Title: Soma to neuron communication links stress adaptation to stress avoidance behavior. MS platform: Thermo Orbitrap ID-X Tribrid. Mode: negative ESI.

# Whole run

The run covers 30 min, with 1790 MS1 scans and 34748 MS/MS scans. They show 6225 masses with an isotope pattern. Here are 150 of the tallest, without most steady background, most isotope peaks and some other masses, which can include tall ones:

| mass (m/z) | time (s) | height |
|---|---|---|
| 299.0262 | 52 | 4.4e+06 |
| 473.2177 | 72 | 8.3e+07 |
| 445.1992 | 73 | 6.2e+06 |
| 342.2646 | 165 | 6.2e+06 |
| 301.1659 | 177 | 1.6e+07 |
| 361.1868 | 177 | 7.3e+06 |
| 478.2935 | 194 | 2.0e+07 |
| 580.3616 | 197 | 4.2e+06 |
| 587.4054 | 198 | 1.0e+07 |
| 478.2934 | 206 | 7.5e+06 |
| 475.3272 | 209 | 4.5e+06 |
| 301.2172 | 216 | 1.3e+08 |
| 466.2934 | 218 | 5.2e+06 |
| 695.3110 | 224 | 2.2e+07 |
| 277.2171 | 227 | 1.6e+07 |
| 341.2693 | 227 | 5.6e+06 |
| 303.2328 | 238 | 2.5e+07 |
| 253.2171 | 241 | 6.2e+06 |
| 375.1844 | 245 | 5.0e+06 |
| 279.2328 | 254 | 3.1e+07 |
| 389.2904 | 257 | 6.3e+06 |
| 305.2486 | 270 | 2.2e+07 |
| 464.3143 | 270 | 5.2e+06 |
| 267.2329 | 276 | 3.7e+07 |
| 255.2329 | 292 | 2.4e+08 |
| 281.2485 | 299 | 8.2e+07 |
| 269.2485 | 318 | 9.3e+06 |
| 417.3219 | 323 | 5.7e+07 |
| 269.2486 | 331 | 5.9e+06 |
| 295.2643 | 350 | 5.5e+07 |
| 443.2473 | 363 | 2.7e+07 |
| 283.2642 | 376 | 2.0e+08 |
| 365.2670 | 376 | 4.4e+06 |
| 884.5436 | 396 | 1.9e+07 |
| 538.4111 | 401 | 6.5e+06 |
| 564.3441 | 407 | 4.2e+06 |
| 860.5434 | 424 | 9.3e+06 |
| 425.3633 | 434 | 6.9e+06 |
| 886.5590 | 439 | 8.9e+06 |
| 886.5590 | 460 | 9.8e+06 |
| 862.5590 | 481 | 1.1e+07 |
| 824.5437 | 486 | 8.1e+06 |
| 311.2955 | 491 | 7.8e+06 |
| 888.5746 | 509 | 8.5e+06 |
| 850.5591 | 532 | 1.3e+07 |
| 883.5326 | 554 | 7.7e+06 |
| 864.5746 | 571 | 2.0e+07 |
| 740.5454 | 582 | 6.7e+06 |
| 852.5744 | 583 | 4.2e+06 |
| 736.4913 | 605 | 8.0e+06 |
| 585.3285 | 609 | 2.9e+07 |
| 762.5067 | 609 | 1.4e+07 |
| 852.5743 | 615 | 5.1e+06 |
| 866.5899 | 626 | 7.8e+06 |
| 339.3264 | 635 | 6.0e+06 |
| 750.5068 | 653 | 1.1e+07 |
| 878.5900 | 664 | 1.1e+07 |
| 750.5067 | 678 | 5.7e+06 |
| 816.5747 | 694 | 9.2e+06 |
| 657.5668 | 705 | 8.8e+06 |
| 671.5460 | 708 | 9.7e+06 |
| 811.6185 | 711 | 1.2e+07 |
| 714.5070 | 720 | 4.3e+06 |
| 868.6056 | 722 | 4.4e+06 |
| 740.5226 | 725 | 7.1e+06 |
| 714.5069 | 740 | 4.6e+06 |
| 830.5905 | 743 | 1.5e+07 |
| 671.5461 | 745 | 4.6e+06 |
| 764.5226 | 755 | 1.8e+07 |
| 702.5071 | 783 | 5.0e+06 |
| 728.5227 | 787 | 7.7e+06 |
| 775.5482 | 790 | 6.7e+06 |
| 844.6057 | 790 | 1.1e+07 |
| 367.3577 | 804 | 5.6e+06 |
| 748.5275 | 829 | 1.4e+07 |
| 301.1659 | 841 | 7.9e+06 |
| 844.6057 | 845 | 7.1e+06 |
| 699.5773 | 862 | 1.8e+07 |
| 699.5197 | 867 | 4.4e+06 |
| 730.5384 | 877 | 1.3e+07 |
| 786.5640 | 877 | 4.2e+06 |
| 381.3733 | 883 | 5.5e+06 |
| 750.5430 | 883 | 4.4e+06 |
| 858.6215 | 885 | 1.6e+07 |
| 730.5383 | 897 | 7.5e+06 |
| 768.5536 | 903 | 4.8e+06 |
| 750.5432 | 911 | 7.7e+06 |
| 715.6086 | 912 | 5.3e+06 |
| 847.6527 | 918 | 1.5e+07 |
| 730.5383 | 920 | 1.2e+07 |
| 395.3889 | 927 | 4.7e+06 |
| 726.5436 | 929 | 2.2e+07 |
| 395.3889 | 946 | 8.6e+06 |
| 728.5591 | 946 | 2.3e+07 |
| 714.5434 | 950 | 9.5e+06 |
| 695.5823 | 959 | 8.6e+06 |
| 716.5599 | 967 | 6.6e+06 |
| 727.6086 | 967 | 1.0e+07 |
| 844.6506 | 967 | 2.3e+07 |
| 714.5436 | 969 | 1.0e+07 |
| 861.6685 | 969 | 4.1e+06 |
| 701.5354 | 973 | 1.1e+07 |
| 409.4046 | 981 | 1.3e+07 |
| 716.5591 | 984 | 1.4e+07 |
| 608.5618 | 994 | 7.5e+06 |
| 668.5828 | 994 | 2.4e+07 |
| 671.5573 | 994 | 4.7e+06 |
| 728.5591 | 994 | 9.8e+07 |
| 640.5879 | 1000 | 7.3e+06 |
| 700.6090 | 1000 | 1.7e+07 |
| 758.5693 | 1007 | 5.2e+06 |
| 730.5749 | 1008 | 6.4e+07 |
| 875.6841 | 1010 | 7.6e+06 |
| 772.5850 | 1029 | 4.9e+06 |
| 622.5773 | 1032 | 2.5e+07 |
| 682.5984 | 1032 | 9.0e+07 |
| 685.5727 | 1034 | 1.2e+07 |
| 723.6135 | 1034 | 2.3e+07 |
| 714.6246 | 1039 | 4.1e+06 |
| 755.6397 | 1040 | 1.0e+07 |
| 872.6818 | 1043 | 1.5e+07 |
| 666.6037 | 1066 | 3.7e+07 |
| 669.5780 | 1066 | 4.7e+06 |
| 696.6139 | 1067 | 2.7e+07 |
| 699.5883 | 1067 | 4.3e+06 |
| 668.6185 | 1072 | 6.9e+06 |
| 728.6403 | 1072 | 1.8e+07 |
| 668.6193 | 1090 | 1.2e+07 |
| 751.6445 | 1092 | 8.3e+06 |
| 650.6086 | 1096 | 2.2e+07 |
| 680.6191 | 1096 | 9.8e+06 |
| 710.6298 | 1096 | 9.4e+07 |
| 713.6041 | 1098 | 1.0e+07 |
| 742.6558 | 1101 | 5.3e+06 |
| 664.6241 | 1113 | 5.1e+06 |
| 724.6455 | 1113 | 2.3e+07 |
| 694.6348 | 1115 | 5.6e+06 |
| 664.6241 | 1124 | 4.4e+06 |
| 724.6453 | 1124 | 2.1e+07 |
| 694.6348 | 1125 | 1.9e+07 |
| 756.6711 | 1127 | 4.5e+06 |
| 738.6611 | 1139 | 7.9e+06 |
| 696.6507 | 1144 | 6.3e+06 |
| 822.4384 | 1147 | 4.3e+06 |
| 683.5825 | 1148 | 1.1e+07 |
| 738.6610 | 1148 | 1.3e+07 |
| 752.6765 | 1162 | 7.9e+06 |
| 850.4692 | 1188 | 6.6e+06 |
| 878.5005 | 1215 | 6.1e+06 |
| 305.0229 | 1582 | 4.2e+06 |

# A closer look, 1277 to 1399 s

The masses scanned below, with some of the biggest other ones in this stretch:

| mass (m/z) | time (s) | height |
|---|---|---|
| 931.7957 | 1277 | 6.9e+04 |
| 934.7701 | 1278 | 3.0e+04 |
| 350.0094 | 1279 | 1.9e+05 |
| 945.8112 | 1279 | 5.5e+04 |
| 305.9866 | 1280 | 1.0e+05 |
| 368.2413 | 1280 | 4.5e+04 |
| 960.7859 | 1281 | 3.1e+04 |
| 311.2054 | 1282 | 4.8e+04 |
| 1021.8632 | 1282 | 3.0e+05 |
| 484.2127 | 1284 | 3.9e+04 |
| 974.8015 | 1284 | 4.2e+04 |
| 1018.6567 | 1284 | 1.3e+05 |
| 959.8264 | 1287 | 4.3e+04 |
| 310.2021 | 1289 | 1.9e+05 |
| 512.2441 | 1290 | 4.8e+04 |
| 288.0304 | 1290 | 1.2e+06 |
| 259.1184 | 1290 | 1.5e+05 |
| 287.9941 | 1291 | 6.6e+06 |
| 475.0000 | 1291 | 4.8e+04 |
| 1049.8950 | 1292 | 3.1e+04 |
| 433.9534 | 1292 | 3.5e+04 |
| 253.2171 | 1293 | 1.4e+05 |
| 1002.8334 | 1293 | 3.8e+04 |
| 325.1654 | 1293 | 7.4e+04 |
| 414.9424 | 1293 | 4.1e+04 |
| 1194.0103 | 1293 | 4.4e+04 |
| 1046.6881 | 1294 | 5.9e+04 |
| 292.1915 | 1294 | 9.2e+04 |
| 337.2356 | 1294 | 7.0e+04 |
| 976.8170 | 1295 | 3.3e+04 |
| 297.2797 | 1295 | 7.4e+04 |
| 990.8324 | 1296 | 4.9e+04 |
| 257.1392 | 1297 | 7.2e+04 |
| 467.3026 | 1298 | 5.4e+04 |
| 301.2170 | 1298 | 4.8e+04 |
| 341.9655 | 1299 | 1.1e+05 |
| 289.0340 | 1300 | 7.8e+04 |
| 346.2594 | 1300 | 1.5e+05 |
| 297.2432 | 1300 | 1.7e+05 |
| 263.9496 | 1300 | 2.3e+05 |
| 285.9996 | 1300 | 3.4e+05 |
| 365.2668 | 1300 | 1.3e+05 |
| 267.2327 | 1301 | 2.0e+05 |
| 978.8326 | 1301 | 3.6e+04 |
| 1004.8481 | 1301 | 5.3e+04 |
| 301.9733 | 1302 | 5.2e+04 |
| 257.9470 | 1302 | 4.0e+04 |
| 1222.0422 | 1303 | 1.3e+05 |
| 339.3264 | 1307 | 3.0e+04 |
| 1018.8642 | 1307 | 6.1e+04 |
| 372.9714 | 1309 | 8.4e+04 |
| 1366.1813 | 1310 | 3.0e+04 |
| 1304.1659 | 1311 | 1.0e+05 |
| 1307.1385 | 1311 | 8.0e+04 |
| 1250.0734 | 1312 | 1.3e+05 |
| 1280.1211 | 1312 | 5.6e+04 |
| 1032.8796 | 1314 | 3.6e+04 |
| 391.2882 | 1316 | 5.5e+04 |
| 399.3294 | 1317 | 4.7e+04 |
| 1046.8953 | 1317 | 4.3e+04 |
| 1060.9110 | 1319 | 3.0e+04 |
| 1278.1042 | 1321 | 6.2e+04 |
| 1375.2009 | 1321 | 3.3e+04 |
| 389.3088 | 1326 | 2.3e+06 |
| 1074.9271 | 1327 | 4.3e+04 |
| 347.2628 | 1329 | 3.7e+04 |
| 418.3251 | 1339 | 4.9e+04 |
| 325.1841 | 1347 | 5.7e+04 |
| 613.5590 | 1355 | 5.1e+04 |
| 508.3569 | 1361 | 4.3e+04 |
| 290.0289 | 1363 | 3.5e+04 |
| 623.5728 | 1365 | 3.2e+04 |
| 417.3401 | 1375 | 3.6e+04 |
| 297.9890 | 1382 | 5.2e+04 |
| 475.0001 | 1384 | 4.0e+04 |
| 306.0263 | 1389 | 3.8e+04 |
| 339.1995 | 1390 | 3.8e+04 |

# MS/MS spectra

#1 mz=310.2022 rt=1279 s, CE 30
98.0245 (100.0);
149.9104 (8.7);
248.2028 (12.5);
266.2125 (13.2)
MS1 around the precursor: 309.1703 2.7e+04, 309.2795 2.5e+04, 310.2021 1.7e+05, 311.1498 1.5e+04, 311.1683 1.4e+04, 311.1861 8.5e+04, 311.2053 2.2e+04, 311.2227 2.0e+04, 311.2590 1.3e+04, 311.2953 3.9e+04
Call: Tentative composition C17H28NO4-.
Peak formulas, by exact mass:
- 266.2125 C16H28NO2- (CO2 lost)
- 248.2028 C16H26NO- (CH2O3 lost)
- 98.0245 C4H4NO2-

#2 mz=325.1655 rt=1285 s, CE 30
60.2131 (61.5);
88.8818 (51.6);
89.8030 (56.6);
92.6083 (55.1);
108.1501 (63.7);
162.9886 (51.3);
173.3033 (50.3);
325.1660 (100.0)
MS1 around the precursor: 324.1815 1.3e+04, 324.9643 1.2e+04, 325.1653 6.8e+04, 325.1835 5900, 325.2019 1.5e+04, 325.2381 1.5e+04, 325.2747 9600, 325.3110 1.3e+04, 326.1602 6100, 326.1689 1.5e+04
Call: Tentative composition C17H25O6-. A better scan would help confirm this. Some main peaks are unassigned, so the spectrum may be mixed. The spectrum may be mixed.

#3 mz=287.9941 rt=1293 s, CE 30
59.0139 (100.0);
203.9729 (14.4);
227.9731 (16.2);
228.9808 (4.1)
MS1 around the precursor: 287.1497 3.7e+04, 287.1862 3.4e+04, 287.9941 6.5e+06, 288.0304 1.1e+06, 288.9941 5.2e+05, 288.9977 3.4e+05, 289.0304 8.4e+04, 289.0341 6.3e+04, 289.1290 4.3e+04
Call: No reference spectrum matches. Candidate ion formulas, none certain: C8H8N3O5P2- 0.59. If right, neutral C8H9N3O5P2, [M-H]-. Under C8H8N3O5P2-: fragments: 227.9731 C6H4N3O3P2-, 203.9729 C4H4N3O3P2-, 59.0139 C2H3O2-. Mass differences fit C2H4O2 to 227.9731.

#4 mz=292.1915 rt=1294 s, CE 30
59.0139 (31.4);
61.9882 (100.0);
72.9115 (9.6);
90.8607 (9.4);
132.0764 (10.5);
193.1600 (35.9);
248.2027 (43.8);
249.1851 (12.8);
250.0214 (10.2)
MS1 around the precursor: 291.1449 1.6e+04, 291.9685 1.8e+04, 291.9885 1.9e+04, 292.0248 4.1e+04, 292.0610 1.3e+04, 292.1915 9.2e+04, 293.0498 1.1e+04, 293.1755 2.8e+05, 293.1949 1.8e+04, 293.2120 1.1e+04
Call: Composition C17H26NO3-; not identified further. A better scan would help confirm this. The spectrum may be mixed.
Peak formulas, by exact mass:
- 249.1851 C16H25O2- (HNCO lost)
- 248.2027 C16H26NO- (CO2 lost)
- 193.1600 C13H21O- (C4H5NO2 lost)
- 59.0139 C2H3O2-

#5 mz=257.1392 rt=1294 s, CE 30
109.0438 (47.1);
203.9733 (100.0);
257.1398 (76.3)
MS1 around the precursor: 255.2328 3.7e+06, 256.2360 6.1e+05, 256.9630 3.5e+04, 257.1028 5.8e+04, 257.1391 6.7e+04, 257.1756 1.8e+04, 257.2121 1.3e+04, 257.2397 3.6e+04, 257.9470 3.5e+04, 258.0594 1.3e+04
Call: Composition C13H21O5-; not identified further. A better scan would help confirm this. The spectrum may be mixed.

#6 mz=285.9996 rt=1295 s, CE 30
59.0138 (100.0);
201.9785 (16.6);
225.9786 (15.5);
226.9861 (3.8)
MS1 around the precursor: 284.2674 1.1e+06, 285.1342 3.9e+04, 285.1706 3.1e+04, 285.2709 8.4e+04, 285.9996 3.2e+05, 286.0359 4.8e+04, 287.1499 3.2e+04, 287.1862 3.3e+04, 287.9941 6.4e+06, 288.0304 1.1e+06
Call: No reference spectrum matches. Candidate ion formulas, none certain: C6H10ClN3O6P- 0.24; C7H10Cl2N3O5- 0.18; C5H10N3O7P2- 0.18. Mass differences fit C2H4O2 to 225.9786.

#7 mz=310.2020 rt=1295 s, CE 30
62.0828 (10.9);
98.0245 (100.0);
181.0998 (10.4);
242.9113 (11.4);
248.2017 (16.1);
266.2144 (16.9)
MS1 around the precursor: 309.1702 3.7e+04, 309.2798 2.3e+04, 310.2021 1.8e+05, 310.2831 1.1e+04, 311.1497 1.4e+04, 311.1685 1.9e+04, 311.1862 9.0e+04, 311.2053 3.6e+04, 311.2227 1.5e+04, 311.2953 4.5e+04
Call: Composition C17H28NO4-; not identified further. A better scan would help confirm this.
Peak formulas, by exact mass:
- 248.2017 C16H26NO- (CH2O3 lost)
- 98.0245 C4H4NO2-

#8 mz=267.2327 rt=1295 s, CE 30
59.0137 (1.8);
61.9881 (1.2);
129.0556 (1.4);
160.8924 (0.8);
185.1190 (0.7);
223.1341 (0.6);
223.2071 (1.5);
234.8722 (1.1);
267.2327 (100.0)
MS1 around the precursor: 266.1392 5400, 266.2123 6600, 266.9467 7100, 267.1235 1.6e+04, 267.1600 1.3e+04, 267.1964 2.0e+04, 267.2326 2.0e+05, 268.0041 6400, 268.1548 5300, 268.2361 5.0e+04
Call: Tentative composition C17H31O2-.

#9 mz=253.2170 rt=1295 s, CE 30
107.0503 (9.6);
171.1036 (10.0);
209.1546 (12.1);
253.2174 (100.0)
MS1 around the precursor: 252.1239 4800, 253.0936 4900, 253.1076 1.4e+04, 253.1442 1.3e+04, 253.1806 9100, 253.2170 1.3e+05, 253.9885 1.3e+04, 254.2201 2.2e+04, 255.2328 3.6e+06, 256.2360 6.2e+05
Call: C16H29O2-; most likely C16H30O2 as [M-H]-. No structure assigned.
Peak formulas, by exact mass:
- 253.2174 C16H29O2- (precursor)
- 209.1546 C13H21O2- (C3H8 lost)
- 107.0503 C7H7O-

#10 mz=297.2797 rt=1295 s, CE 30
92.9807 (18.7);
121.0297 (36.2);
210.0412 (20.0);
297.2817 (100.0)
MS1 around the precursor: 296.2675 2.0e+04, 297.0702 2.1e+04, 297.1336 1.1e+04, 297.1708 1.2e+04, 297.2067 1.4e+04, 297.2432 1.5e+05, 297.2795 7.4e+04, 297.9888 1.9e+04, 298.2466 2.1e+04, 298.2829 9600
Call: Tentative composition C19H37O2-. The spectrum may be mixed.

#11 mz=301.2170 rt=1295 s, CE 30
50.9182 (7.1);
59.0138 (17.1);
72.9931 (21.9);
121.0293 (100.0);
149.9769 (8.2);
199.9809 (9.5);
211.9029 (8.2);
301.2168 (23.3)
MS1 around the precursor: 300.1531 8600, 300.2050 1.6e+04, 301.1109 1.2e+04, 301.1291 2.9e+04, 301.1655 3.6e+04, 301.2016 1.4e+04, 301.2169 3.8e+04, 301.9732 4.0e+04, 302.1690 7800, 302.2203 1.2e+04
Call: Tentative composition C20H29O2-. The call may need more than this one scan. The spectrum may be mixed.
Peak formulas, by exact mass:
- 301.2168 C20H29O2- (precursor)
- 121.0293 C7H5O2-
- 59.0138 C2H3O2-

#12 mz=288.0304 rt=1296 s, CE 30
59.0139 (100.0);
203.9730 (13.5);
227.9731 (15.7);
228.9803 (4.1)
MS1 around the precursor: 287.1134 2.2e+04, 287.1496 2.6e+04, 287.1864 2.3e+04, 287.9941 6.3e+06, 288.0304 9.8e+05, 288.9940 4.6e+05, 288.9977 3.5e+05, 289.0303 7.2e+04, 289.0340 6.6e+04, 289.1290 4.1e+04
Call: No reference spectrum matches. Candidate ion formulas, none certain: C7H15NO7PS- 0.09. The spectrum may be mixed.

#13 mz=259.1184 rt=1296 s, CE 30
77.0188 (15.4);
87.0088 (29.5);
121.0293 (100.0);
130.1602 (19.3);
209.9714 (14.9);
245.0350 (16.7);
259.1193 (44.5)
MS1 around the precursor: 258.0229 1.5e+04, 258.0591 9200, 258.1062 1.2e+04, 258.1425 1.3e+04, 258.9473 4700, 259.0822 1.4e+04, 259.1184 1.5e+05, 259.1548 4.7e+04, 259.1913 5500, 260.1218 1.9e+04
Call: Tentative composition C12H19O6-.
Peak formulas, by exact mass:
- 259.1193 C12H19O6- (precursor)
- 121.0293 C7H5O2-
- 87.0088 C3H3O3-

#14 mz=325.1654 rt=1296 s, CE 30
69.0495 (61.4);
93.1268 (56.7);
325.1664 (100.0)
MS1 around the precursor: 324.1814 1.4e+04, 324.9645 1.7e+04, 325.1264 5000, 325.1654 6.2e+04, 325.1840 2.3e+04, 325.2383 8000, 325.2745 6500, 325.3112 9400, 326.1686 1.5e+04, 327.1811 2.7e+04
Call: Tentative composition C17H25O6-. A better scan would help confirm this. The spectrum may be mixed.

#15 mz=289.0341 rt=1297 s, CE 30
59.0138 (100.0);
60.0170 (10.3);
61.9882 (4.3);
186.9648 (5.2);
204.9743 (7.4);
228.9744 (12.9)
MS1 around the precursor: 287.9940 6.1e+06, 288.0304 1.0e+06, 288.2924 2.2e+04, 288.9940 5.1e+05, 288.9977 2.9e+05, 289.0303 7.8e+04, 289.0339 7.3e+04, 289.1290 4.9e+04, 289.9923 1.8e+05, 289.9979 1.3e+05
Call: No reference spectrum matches. Candidate ion formulas, none certain: C14H9O7- 0.16; C9H10ClN4O5- 0.14. The spectrum may be mixed.

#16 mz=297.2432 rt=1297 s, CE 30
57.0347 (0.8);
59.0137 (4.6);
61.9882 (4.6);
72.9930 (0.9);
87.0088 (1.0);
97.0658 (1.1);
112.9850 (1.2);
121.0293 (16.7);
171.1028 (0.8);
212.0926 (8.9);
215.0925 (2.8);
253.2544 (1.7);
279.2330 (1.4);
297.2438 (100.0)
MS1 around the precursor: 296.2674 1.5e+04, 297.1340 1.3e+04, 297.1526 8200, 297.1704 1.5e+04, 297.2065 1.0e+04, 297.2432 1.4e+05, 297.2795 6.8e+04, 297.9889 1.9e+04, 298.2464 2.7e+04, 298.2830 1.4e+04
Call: Composition C18H33O3-; not identified further. The spectrum may be mixed.

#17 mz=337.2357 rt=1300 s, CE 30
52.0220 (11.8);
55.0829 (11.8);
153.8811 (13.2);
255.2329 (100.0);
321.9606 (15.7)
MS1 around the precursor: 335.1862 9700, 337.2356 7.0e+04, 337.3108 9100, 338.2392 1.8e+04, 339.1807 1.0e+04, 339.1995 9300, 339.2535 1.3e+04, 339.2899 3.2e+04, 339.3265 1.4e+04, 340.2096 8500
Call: Composition C18H34NaO4-; not identified further. This ion alone may not settle the call.
Peak formulas, by exact mass:
- 255.2329 C16H31O2- (C2H3NaO2 lost)

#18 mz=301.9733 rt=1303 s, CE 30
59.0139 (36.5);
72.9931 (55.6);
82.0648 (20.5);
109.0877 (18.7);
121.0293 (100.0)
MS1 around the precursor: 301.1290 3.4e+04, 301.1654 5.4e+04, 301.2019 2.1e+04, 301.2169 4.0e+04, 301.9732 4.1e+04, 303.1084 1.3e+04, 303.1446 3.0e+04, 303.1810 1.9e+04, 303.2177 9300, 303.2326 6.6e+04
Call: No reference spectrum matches. Candidate ion formulas, none certain: C10H6Cl2N3O4- 0.19. The spectrum may be mixed.

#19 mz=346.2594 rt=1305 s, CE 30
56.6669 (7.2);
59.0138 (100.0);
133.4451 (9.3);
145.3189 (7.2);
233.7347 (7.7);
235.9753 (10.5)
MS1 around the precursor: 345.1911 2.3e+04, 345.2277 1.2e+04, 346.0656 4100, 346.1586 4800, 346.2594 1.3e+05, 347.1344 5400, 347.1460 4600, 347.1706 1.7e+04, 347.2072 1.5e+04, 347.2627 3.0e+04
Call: Composition C18H36NO5-; not identified further.
Peak formulas, by exact mass:
- 59.0138 C2H3O2-

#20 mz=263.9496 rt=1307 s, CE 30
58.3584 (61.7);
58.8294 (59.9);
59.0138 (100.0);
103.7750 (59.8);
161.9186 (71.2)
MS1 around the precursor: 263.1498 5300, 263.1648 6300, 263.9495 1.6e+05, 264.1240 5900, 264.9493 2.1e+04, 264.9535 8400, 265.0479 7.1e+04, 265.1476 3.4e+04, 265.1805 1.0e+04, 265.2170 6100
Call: Reads as inorganic or metal-containing ion. A better scan would help confirm this.

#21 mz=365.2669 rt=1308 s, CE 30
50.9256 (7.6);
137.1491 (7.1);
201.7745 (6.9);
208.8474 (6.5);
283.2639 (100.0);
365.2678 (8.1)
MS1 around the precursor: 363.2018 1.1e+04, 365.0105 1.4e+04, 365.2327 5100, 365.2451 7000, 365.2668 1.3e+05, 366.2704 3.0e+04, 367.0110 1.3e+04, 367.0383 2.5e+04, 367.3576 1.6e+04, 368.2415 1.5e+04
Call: Tentative composition C20H38NaO4-. This ion alone may not settle the call.
Peak formulas, by exact mass:
- 365.2678 C20H38NaO4- (precursor)
- 283.2639 C18H35O2- (C2H3NaO2 lost)

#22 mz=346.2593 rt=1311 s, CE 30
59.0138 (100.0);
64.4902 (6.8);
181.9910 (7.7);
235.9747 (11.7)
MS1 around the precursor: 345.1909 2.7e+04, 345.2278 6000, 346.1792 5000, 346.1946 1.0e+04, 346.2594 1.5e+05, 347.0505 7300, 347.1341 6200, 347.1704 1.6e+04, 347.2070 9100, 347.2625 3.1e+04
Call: Composition C18H36NO5-; not identified further.
Peak formulas, by exact mass:
- 59.0138 C2H3O2-

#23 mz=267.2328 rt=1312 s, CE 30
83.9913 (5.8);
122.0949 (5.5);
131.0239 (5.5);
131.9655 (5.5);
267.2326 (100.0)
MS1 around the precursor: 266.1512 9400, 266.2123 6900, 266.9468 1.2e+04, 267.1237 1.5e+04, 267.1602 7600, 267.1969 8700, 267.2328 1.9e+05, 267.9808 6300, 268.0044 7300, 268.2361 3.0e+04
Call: Tentative composition C17H31O2-. A better scan would help confirm this.

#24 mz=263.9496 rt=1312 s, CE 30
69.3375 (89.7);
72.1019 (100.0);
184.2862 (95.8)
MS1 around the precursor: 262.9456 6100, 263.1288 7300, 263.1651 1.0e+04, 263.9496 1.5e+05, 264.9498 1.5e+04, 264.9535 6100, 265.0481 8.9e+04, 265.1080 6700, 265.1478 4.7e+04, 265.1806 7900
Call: Reads as inorganic or metal-containing ion. A better scan would help confirm this.

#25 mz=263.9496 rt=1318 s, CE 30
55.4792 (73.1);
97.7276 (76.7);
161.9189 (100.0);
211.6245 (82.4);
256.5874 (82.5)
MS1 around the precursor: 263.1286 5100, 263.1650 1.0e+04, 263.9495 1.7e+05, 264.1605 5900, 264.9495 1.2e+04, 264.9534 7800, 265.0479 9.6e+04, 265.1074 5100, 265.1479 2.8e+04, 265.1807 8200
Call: Reads as inorganic or metal-containing ion. A better scan would help confirm this.

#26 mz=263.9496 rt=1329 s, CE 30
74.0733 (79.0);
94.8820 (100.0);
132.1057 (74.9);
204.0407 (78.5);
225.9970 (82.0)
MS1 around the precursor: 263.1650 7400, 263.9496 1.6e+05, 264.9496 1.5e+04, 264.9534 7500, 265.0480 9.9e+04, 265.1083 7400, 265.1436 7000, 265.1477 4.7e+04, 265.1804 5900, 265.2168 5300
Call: Reads as inorganic or metal-containing ion. A better scan would help confirm this.

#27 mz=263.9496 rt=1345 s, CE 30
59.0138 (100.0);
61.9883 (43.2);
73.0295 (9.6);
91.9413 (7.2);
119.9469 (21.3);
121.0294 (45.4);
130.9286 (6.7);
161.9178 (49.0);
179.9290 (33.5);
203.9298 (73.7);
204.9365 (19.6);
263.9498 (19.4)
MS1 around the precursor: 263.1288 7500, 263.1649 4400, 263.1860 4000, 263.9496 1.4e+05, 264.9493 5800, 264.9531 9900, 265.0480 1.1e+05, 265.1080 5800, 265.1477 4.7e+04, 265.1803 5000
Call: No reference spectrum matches. Formula: undetermined. Mass differences fit C2H4O2 to 203.9298.

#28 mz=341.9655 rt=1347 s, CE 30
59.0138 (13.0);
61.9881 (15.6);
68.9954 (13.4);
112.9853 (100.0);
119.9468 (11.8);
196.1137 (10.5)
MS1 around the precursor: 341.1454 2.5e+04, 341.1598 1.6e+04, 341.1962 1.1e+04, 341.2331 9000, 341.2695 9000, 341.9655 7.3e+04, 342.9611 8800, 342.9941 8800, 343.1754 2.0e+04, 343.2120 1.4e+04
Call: Reads as inorganic or metal-containing ion. A better scan would help confirm this.

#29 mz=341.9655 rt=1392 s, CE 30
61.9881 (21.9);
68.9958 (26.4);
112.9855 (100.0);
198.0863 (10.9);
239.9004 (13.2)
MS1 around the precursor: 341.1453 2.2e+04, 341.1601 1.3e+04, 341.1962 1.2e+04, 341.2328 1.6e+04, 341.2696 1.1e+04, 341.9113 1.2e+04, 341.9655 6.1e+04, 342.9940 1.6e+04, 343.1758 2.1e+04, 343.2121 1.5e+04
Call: Reads as inorganic or metal-containing ion. A better scan would help confirm this. The spectrum may be mixed.

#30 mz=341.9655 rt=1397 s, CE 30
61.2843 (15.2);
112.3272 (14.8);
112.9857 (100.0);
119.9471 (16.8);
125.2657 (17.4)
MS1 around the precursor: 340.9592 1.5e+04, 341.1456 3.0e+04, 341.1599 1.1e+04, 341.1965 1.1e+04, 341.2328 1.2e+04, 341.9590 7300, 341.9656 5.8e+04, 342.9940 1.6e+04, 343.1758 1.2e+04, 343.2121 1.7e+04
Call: Reads as inorganic or metal-containing ion. A better scan would help confirm this.

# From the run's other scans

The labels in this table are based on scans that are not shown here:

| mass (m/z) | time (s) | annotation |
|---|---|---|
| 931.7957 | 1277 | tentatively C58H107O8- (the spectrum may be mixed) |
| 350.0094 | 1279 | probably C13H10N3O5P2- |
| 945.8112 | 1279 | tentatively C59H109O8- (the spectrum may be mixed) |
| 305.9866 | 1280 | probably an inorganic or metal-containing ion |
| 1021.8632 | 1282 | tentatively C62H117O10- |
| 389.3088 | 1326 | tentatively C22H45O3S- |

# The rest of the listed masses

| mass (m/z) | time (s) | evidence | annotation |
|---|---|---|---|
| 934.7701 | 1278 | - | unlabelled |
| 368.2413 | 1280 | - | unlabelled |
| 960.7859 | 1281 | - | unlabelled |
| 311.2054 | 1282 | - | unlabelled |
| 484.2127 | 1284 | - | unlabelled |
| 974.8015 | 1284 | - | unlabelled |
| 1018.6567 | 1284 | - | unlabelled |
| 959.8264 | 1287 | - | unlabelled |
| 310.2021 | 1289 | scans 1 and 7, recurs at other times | tentatively C17H28NO4- (perhaps background, or a peak's tail) |
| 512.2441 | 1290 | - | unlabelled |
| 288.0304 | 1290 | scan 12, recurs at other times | unlabelled (perhaps background, or a peak's tail) |
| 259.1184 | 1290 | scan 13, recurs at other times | tentatively C12H19O6- (perhaps background, or a peak's tail) |
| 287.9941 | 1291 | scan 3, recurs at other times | unlabelled (perhaps background, or a peak's tail) |
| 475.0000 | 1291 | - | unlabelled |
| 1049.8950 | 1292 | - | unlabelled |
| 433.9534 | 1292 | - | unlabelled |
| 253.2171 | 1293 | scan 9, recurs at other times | probably C16H30O2 [M-H]- (perhaps background, or a peak's tail) |
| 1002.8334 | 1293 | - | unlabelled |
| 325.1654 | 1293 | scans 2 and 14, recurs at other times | tentatively C17H25O6- (the spectrum may be mixed) (perhaps background, or a peak's tail) |
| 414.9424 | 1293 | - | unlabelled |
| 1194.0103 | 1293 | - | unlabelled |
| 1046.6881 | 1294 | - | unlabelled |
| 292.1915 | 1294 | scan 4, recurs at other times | probably C17H26NO3- (the spectrum may be mixed) (perhaps background, or a peak's tail) |
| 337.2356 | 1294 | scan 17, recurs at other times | probably C18H34NaO4- (perhaps background, or a peak's tail) |
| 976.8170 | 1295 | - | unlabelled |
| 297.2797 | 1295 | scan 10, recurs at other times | tentatively C19H37O2- (the spectrum may be mixed) (perhaps background, or a peak's tail) |
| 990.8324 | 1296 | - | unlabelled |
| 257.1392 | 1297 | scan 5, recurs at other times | probably C13H21O5- (the spectrum may be mixed) (perhaps background, or a peak's tail) |
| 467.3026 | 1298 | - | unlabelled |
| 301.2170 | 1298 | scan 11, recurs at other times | tentatively C20H29O2- (the spectrum may be mixed) (perhaps background, or a peak's tail) |
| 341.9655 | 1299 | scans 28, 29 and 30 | probably an inorganic or metal-containing ion |
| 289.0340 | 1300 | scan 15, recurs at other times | unlabelled (perhaps background, or a peak's tail) |
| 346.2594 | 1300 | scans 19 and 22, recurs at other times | C18H36NO5- (perhaps background, or a peak's tail) |
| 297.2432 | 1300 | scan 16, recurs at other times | probably C18H33O3- (the spectrum may be mixed) (perhaps background, or a peak's tail) |
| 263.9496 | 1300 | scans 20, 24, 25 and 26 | probably an inorganic or metal-containing ion |
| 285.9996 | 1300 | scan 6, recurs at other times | unlabelled (perhaps background, or a peak's tail) |
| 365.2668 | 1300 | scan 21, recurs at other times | tentatively C20H38NaO4- (perhaps background, or a peak's tail) |
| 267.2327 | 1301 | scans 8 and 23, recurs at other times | tentatively C17H31O2- (perhaps background, or a peak's tail) |
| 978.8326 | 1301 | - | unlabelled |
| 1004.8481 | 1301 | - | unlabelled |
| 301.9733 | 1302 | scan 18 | unlabelled |
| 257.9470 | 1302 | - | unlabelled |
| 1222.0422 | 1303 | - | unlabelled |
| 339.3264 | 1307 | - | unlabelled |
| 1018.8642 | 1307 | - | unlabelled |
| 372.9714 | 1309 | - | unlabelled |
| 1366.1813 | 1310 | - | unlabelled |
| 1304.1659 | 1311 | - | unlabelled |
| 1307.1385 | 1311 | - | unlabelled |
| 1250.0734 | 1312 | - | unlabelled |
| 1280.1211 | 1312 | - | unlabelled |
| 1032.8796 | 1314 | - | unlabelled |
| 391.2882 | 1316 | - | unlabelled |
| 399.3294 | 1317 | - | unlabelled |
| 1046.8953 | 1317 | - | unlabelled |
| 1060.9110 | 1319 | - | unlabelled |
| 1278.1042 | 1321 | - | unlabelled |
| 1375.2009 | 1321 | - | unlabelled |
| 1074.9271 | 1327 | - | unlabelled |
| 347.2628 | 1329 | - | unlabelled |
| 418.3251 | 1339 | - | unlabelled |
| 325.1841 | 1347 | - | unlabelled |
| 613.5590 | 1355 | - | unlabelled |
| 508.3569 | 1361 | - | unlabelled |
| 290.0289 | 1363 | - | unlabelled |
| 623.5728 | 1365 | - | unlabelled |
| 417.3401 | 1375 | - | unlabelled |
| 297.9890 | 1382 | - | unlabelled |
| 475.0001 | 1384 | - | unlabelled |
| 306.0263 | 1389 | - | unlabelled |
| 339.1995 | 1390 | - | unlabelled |